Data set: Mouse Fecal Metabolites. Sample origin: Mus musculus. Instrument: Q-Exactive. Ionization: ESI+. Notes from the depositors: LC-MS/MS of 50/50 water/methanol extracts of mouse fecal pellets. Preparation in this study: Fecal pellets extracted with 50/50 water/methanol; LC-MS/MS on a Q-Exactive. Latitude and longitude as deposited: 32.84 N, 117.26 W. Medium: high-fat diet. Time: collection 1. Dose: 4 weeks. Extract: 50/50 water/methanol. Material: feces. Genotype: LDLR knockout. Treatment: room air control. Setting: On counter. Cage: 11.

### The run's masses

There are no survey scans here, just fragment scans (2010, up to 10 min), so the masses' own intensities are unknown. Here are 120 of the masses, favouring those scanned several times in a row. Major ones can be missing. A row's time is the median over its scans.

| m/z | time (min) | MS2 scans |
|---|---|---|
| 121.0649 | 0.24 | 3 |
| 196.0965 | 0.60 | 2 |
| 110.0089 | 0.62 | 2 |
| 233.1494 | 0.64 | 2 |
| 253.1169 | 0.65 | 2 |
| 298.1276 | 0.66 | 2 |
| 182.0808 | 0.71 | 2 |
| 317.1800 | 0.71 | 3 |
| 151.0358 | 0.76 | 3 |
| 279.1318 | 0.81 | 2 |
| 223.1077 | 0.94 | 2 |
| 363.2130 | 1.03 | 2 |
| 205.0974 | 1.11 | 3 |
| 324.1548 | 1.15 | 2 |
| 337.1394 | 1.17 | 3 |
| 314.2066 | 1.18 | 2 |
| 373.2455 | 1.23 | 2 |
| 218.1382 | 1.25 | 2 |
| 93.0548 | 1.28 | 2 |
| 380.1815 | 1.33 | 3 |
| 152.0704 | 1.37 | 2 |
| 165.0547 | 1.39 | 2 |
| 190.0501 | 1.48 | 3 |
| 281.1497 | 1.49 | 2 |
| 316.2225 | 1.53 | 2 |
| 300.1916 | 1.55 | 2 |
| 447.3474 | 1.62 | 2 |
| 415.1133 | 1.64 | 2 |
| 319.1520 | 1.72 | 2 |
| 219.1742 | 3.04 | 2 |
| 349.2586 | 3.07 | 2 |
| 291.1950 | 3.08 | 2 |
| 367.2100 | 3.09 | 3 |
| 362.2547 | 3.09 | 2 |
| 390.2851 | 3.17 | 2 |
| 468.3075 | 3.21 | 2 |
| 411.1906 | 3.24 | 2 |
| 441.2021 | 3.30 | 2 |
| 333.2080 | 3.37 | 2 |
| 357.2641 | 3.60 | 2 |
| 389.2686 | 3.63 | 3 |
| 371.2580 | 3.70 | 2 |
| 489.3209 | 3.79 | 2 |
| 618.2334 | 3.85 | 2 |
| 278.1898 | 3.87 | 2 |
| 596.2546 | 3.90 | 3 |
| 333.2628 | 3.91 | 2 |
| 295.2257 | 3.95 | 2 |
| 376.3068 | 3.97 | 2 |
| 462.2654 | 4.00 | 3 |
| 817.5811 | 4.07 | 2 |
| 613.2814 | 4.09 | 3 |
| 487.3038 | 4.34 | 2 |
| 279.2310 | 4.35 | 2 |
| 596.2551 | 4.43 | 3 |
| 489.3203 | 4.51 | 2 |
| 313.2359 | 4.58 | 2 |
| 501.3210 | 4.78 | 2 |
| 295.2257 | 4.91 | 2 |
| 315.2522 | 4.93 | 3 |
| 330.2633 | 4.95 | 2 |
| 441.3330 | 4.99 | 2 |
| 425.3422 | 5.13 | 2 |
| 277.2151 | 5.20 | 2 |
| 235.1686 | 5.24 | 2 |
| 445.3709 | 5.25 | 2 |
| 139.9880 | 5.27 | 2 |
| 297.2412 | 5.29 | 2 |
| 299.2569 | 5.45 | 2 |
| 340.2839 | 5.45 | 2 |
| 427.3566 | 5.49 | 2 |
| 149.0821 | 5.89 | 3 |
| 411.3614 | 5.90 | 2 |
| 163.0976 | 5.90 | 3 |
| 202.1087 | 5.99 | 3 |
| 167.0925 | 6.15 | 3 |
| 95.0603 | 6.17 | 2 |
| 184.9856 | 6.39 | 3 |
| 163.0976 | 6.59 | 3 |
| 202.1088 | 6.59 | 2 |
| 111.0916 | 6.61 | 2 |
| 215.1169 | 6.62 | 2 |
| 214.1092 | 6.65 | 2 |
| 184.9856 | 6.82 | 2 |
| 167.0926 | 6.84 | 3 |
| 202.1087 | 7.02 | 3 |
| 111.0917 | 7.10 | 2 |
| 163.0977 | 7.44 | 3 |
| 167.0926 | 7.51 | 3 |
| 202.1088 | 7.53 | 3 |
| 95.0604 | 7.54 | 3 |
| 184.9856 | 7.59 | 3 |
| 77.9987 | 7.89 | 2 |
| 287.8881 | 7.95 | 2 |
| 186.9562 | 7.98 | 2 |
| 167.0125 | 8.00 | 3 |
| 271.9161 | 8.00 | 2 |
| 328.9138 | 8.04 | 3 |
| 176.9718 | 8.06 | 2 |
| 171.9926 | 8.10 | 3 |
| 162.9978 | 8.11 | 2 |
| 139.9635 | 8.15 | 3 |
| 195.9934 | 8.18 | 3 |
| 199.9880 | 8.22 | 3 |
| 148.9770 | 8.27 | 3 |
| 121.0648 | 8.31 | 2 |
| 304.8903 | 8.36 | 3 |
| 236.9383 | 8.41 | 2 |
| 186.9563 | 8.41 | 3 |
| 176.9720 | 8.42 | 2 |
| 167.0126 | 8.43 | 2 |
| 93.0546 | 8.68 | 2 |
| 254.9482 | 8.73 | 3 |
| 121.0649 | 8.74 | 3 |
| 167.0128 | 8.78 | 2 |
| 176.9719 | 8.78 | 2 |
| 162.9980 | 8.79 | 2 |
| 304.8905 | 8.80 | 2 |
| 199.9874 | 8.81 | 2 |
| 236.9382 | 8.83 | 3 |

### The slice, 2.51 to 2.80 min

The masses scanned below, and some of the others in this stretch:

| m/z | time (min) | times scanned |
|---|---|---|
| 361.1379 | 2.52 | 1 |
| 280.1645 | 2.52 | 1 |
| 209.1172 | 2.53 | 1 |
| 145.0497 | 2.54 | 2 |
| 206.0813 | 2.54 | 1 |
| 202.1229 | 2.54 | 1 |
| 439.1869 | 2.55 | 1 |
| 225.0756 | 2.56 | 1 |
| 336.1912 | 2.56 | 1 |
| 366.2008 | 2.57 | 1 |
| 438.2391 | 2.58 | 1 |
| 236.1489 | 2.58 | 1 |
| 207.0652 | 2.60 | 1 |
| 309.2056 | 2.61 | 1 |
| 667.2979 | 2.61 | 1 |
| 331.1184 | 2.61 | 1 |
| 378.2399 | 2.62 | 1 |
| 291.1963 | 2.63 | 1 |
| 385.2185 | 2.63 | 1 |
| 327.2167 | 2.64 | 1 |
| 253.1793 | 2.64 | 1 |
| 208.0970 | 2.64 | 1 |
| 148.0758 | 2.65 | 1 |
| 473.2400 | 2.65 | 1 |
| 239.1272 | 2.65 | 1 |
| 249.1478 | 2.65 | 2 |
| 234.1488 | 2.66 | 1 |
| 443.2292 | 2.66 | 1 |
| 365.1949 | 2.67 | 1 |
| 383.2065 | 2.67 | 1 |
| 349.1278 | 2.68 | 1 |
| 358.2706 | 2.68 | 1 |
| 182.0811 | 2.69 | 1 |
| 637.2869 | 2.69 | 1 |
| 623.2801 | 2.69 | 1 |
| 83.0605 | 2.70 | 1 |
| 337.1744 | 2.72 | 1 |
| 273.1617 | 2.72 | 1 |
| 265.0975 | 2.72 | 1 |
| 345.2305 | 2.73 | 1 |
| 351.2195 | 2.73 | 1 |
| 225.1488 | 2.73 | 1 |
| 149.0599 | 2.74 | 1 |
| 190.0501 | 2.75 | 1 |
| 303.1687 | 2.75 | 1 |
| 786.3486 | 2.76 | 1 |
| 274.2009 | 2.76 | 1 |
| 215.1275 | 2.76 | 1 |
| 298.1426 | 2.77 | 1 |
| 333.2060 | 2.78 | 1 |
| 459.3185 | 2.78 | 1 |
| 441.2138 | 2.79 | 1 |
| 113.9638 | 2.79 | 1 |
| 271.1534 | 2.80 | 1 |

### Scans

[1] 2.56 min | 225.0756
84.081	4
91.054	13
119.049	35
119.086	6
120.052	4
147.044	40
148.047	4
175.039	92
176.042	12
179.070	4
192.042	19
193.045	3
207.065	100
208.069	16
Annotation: Putatively Sinapic acid (C11H12O5, [M+H]+): COc1cc(C=CC(=O)O)cc(OC)c1O. Class: Cinnamic acids and derivatives.
Peak assignments: 91.054 C7H7+ benzyl/tropylium; 119.049 C8H7O+ (C3H6O4 lost); 147.044 C9H7O2+ coumaroyl acylium; 175.039 C10H7O3+; 179.070 C10H11O3+ (CH2O2 lost); 207.065 C11H11O4+ (H2O lost)

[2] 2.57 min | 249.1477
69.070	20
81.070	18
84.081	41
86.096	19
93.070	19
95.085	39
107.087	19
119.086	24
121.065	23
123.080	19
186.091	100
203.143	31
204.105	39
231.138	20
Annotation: Precursor loses H2O to 231.138, CH2O2 to 203.143. Small ions: 119.086 C9H11+, 107.087 C8H11+, 95.085 C7H11+, 93.070 C7H9+, 86.096 C5H12N+, 84.081 C5H10N+, 81.070 C6H9+, 69.070 C5H9+.

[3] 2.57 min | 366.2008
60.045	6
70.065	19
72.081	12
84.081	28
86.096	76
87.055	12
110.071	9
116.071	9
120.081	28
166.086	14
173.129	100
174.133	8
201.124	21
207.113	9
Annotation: [M+H]+ of C18H27N3O5; a weak lead is Ser-Leu-Phe, CC(C)CC(NC(=O)C(N)CO)C(=O)NC(Cc1ccccc1)C(=O)O or something close to it. Estimated probability 0.52. Likely class: Polypeptides.
Peak assignments: 60.045 C2H6NO+; 70.065 C4H8N+; 72.081 C4H10N+; 84.081 C5H10N+; 86.096 C5H12N+; 87.055 C3H7N2O+; 110.071 C5H8N3+; 116.071 C5H10NO2+; 120.081 C8H10N+; 166.086 C9H12NO2+; 173.129 C8H17N2O2+ (C10H11NO3 lost); 201.124 C9H17N2O3+ (C9H11NO2 lost); 207.113 C11H15N2O2+ (C7H13NO3 lost)
Candidates for C18H27N3O5 [M+H]+, with the chance of each: Ser-Leu-Phe, CC(C)CC(NC(=O)C(N)CO)C(=O)NC(Cc1ccccc1)C(=O)O 0.26; Ser-Ile-Phe, CCC(C)C(NC(=O)C(N)CO)C(=O)NC(Cc1ccccc1)C(=O)O 0.07; not listed 0.67

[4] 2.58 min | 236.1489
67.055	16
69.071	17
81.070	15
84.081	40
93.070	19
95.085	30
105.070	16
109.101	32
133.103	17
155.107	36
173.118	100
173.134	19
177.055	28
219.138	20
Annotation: The ion is C10H22NO5+. This scan alone may not settle the call. Estimated probability 0.98.
Peak assignments: 67.055 C5H7+; 69.071 C5H9+ (C5H13NO5 lost); 81.070 C6H9+; 93.070 C7H9+; 95.085 C7H11+; 105.070 C8H9+; 109.101 C8H13+; 155.107 C9H15O2+; 173.118 C9H17O3+ (CH5NO2 lost)

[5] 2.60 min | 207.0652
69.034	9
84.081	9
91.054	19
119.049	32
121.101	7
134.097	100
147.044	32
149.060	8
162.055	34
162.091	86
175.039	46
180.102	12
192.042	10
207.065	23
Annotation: Elutes with scan 1, and together they fit one molecule, C11H12O5, as [M+H]+ there and [M+H-H2O]+ here. So this ion is probably C11H11O4+.

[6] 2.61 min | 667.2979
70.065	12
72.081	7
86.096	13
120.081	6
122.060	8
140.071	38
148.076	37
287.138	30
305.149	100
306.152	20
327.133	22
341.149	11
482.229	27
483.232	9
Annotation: Ion C34H43N4O10+, likely [M+H]+ of C34H42N4O10; structure open. Estimated probability 0.76.
Peak assignments: 70.065 C4H8N+; 72.081 C4H10N+; 86.096 C5H12N+; 120.081 C8H10N+; 122.060 C7H8NO+; 140.071 C7H10NO2+; 148.076 C9H10NO+; 287.138 C16H19N2O3+; 305.149 C16H21N2O4+; 327.133 C18H19N2O4+; 341.149 C19H21N2O4+
Candidates for C34H42N4O10 [M+H]+, with the chance of each: COC(=O)C1C(=O)c2c([nH]c(CC3NC(=O)C(C)=C3CCO)c2C)C1c1[nH]c(CC2NC(=O)C(C(O)CO)=C2C)c(C)c1CCC(=O)O (in silico) 0.07; Cc1c(C=O)[nH]c(Cc2[nH]c3c(c2C)C(=O)C(C(=O)O)C3c2[nH]c(CC3NC(=O)C(C(O)CO)C3C)c(C)c2CCC(=O)O)c1CCO (in silico) 0.03; not listed 0.90

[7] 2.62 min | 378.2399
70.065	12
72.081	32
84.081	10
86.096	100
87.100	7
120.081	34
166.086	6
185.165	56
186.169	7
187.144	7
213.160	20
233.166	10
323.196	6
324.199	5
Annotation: Ion C20H32N3O4+, likely [M+H]+ of C20H31N3O4; structure open. Estimated probability 0.95. Likely class: Polypeptides.
Peak assignments: 70.065 C4H8N+; 72.081 C4H10N+; 84.081 C5H10N+; 86.096 C5H12N+; 120.081 C8H10N+; 166.086 C9H12NO2+; 185.165 C10H21N2O+ (C10H11NO3 lost); 187.144 C9H19N2O2+ (C11H13NO2 lost); 213.160 C11H21N2O2+ (C9H11NO2 lost); 233.166 C14H21N2O+ (C6H11NO3 lost); 323.196 C17H27N2O4+ (C3H5N lost)
Candidates for C20H31N3O4 [M+H]+, with the chance of each: Val-Leu-Phe, CC(C)CC(NC(=O)C(N)C(C)C)C(=O)NC(Cc1ccccc1)C(=O)O 0.19; Val-Ile-Phe, CCC(C)C(NC(=O)C(N)C(C)C)C(=O)NC(Cc1ccccc1)C(=O)O 0.08; not listed 0.73

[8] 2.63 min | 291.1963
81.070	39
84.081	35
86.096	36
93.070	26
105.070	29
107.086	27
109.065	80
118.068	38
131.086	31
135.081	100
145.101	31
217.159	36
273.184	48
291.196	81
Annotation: Precursor loses H2O to 273.184. Small ions: 145.101 C11H13+, 131.086 C10H11+, 107.086 C8H11+, 105.070 C8H9+, 93.070 C7H9+, 86.096 C5H12N+, 84.081 C5H10N+, 81.070 C6H9+.

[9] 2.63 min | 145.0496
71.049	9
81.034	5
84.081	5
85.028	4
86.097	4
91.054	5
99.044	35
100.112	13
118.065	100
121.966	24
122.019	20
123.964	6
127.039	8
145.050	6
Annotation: The ion is C6H9O4+. Some main peaks are unassigned, so the spectrum may be mixed.

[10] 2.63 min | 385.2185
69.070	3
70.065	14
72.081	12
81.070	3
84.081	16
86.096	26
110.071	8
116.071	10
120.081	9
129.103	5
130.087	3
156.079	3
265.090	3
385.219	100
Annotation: Small ions: 120.081 C8H10N+, 116.071 C5H10NO2+, 86.096 C5H12N+, 84.081 C5H10N+, 81.070 C6H9+, 72.081 C4H10N+, 70.065 C4H8N+, 69.070 C5H9+.

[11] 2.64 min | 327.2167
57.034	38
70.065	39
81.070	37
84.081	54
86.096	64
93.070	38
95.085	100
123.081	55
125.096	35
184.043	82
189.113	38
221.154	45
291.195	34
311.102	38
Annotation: Precursor loses 2 H2O to 291.195. Small ions: 95.085 C7H11+, 93.070 C7H9+, 86.096 C5H12N+, 84.081 C5H10N+, 81.070 C6H9+, 70.065 C4H8N+, 57.034 C3H5O+.

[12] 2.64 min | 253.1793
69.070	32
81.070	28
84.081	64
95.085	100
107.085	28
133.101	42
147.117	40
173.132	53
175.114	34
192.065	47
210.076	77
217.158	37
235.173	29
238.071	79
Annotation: Precursor loses 2 H2O to 217.158. Small ions: 147.117 C11H15+, 133.101 C10H13+, 107.085 C8H11+, 95.085 C7H11+, 81.070 C6H9+, 69.070 C5H9+.

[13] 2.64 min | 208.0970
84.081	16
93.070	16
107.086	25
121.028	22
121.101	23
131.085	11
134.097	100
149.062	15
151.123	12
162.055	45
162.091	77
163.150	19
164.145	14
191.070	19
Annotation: Ion C11H14NO3+, likely [M+H]+ of C11H13NO3; structure open. Estimated probability 0.82.
Peak assignments: 84.081 C5H10N+ (C6H4O3 lost); 93.070 C7H9+ (C4H5NO3 lost); 107.086 C8H11+ (C3H3NO3 lost); 121.028 C7H5O2+ (C4H9NO lost); 121.101 C9H13+ (C2HNO3 lost); 131.085 C10H11+ (CH3NO3 lost); 134.097 C9H12N+ (C2H2O3 lost); 162.055 C9H8NO2+ (C2H6O lost); 162.091 C10H12NO+ (CH2O2 lost); 191.070 C11H11O3+ (NH3 lost)

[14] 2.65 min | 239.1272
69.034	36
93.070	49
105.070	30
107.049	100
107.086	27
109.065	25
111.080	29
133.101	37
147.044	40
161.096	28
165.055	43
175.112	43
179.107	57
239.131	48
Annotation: Precursor loses C2H4O2 to 179.107, CH2O2 + H2O to 175.112, C5H8O4 to 107.086, C6H10O4 to 93.070. Small ions: 133.101 C10H13+, 107.086 C8H11+, 105.070 C8H9+, 93.070 C7H9+.

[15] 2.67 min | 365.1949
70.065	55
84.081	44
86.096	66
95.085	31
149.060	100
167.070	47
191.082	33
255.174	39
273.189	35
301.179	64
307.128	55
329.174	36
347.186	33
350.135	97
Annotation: Precursor loses H2O to 347.186, 2 H2O to 329.174, CH2O2 + H2O to 301.179. Small ions: 95.085 C7H11+, 86.096 C5H12N+, 84.081 C5H10N+, 70.065 C4H8N+.

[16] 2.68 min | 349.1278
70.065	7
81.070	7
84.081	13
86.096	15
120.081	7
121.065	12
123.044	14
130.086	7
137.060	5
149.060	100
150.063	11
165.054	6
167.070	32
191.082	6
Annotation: Small ions: 120.081 C8H10N+, 86.096 C5H12N+, 84.081 C5H10N+, 81.070 C6H9+, 70.065 C4H8N+.

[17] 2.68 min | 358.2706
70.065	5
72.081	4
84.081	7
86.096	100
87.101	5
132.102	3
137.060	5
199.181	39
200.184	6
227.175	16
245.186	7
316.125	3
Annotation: Ion C18H36N3O4+, likely [M+H]+ of C18H35N3O4; structure open. Estimated probability 0.95.
Peak assignments: 70.065 C4H8N+; 84.081 C5H10N+; 86.096 C5H12N+; 137.060 C8H9O2+; 199.181 C11H23N2O+ (C7H13NO3 lost); 227.175 C12H23N2O2+ (C6H13NO2 lost); 245.186 C12H25N2O3+ (C6H11NO lost)
Candidates for C18H35N3O4 [M+H]+, with the chance of each: Leu-leu-leu, CC(C)CC(N)C(=O)NC(CC(C)C)C(=O)NC(CC(C)C)C(=O)O 0.15; Ile-Ile-Ile, CCC(C)C(N)C(=O)NC(C(=O)NC(C(=O)O)C(C)CC)C(C)CC 0.04; not listed 0.81

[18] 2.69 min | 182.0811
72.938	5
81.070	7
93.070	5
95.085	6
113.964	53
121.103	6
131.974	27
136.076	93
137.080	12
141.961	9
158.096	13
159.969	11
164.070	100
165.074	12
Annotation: Ion C9H12NO3+, likely [M+H]+ of C9H11NO3; structure open. Estimated probability 0.89.
Peak assignments: 81.070 C6H9+ (C3H3NO3 lost); 93.070 C7H9+ (C2H3NO3 lost); 95.085 C7H11+ (C2HNO3 lost); 136.076 C8H10NO+ (CH2O2 lost); 164.070 C9H10NO2+ (H2O lost)

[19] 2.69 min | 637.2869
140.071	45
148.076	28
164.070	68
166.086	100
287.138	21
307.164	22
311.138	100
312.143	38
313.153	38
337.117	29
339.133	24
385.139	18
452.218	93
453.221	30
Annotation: Tentative composition C33H41N4O9+. Estimated probability 0.74.
Peak assignments: 140.071 C7H10NO2+; 148.076 C9H10NO+; 164.070 C9H10NO2+; 166.086 C9H12NO2+; 287.138 C16H19N2O3+; 307.164 C16H23N2O4+; 311.138 C18H19N2O3+; 337.117 C19H17N2O4+; 339.133 C19H19N2O4+; 385.139 C20H21N2O6+; 452.218 C25H30N3O5+ (C8H11NO4 lost)

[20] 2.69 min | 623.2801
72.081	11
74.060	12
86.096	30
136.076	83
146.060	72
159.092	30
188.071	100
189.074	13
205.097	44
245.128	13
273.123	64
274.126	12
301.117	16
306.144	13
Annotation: Tentative composition C31H39N6O8+. Estimated probability 0.76.
Peak assignments: 72.081 C4H10N+; 74.060 C3H8NO+; 86.096 C5H12N+; 136.076 C8H10NO+; 146.060 C9H8NO+; 159.092 C10H11N2+; 188.071 C11H10NO2+; 205.097 C11H13N2O2+; 245.128 C14H17N2O2+; 273.123 C15H17N2O3+; 306.144 C15H20N3O4+

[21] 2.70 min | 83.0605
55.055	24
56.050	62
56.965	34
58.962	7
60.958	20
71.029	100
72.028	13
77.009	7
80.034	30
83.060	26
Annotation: The ion is C4H7N2+. This scan alone may not settle the call. Some main peaks are unassigned, so the spectrum may be mixed.

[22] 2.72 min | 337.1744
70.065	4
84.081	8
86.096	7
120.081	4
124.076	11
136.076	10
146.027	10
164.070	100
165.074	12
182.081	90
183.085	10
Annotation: Ion C17H25N2O5+, likely [M+H]+ of C17H24N2O5; structure open. This scan alone may not settle the call. Estimated probability 0.80.
Peak assignments: 84.081 C5H10N+; 86.096 C5H12N+; 124.076 C7H10NO+; 136.076 C8H10NO+; 164.070 C9H10NO2+ (C8H15NO3 lost); 182.081 C9H12NO3+ (C8H13NO2 lost)

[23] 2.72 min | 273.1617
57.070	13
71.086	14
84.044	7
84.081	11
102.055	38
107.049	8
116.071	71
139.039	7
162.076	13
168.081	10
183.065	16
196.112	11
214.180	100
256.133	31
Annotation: Small ions: 116.071 C5H10NO2+, 102.055 C4H8NO2+, 84.081 C5H10N+, 84.044 C4H6NO+, 71.086 C5H11+, 57.070 C4H9+. Ranked ion formulas (unconfirmed): C13H25N2O2S+ 0.24.

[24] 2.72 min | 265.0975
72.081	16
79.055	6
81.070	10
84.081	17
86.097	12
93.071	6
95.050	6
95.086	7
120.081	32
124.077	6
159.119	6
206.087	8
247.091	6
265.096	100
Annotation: Ranked ion formulas (unconfirmed): C16H13N2O2+ 0.90. Top candidate: [M+H]+ of C16H12N2O2. Assuming C16H13N2O2+: peaks explained: 95.050 C6H7O+, 79.055 C6H7+.

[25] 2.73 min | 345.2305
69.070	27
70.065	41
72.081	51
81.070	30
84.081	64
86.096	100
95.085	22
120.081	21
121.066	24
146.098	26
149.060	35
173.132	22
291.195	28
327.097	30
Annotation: Small ions: 120.081 C8H10N+, 95.085 C7H11+, 86.096 C5H12N+, 84.081 C5H10N+, 81.070 C6H9+, 72.081 C4H10N+, 70.065 C4H8N+, 69.070 C5H9+.

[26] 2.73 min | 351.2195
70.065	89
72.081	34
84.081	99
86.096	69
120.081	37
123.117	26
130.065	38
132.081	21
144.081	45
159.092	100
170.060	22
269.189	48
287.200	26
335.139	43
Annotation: Small ions: 144.081 C10H10N+, 132.081 C9H10N+, 130.065 C9H8N+, 123.117 C9H15+, 120.081 C8H10N+, 86.096 C5H12N+, 84.081 C5H10N+, 72.081 C4H10N+, 70.065 C4H8N+. Ranked ion formulas (unconfirmed): C20H32ClN2O+ 0.17; C19H32N2O2P+ 0.11.

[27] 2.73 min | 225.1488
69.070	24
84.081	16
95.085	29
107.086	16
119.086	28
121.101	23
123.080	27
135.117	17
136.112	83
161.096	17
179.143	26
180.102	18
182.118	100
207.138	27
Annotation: Precursor loses H2O to 207.138, CH2O2 to 179.143. Small ions: 135.117 C10H15+, 121.101 C9H13+, 119.086 C9H11+, 107.086 C8H11+, 95.085 C7H11+, 69.070 C5H9+.

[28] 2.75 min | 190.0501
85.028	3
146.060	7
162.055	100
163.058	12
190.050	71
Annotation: [M+H]+ of C10H7NO3; a weak lead is Kynurenic acid, O=C(O)c1cc(=O)c2ccccc2[nH]1 or something close to it. Estimated probability 0.56.
Peak assignments: 146.060 C9H8NO+ (CO2 lost); 162.055 C9H8NO2+ (CO lost); 190.050 C10H8NO3+ (precursor)
Candidates for C10H7NO3 [M+H]+, with the chance of each: Kynurenic acid, O=C(O)c1cc(=O)c2ccccc2[nH]1 0.45; not listed 0.55

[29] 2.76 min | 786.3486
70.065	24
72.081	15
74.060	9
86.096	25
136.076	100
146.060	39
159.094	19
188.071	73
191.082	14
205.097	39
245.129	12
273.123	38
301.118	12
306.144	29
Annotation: Small ions: 86.096 C5H12N+, 74.060 C3H8NO+, 72.081 C4H10N+, 70.065 C4H8N+.

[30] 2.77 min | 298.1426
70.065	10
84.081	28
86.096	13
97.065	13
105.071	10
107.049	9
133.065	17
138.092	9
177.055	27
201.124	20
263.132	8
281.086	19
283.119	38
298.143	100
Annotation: Tentative composition C18H20NO3+. Estimated probability 0.55.
Peak assignments: 70.065 C4H8N+; 84.081 C5H10N+; 86.096 C5H12N+; 97.065 C6H9O+; 105.071 C8H9+ (C10H11NO3 lost); 107.049 C7H7O+ (C11H13NO2 lost); 133.065 C9H9O+ (C9H11NO2 lost); 138.092 C8H12NO+ (C10H8O2 lost); 177.055 C10H9O3+ (C8H11N lost); 298.143 C18H20NO3+ (precursor)

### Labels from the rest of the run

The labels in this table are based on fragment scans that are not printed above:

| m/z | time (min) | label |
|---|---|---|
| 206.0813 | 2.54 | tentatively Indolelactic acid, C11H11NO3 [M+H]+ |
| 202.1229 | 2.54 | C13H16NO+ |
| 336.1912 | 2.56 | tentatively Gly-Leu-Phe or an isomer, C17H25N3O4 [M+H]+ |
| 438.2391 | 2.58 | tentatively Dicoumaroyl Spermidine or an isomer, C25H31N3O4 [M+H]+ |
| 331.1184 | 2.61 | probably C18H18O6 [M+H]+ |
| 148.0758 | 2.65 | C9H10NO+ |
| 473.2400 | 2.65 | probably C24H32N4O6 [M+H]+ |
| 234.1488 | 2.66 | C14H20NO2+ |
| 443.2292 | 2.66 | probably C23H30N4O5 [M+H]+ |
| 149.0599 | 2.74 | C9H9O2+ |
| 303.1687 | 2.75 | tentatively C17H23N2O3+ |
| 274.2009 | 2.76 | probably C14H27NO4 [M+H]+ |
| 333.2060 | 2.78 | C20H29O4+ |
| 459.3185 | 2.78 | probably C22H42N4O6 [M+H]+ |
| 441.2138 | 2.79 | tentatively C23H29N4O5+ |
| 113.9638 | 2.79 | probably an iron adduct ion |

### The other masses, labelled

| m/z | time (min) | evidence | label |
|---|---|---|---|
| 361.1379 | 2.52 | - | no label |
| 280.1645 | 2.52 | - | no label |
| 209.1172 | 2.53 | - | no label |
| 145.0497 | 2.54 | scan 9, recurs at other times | probably C6H9O4+ (the spectrum may be mixed) (perhaps background, or a peak's tail) |
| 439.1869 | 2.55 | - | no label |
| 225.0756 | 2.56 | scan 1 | putatively Sinapic acid, C11H12O5 [M+H]+ |
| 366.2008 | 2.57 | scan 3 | tentatively Ser-Leu-Phe or an isomer, C18H27N3O5 [M+H]+ |
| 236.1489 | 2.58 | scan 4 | probably C10H22NO5+ |
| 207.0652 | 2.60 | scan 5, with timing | probably [M+H-H2O]+ of the molecule that gives 225.0756 (putatively Sinapic acid) |
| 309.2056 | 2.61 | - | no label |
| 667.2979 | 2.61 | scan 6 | probably C34H42N4O10 [M+H]+ |
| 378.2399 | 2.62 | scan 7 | probably C20H31N3O4 [M+H]+ |
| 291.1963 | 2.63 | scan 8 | no label |
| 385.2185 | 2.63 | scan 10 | no label |
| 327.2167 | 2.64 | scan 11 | no label |
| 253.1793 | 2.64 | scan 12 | no label |
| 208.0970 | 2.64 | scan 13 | probably C11H13NO3 [M+H]+ |
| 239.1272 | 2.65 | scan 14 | no label |
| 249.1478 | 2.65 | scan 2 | no label |
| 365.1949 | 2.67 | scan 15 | no label |
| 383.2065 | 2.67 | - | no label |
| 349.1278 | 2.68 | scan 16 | no label |
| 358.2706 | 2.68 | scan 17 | probably C18H35N3O4 [M+H]+ |
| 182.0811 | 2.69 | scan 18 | probably C9H11NO3 [M+H]+ |
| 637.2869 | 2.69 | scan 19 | tentatively C33H41N4O9+ |
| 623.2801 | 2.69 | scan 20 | tentatively C31H39N6O8+ |
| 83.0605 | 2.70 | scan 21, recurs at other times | probably C4H7N2+ (the spectrum may be mixed) (perhaps background, or a peak's tail) |
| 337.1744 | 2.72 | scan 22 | probably C17H24N2O5 [M+H]+ |
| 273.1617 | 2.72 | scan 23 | no label |
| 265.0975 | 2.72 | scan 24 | no label |
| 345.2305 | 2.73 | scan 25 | no label |
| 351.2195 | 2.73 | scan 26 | no label |
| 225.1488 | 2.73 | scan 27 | no label |
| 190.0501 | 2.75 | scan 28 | tentatively Kynurenic acid or an isomer, C10H7NO3 [M+H]+ |
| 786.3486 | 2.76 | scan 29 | no label |
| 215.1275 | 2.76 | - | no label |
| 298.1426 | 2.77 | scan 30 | tentatively C18H20NO3+ |
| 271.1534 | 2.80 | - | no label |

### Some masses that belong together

- At 2.56 min, 2 masses probably come from one molecule, putatively Sinapic acid (C11H12O5): 225.0756 [M+H]+ and 207.0652 [M+H-H2O]+.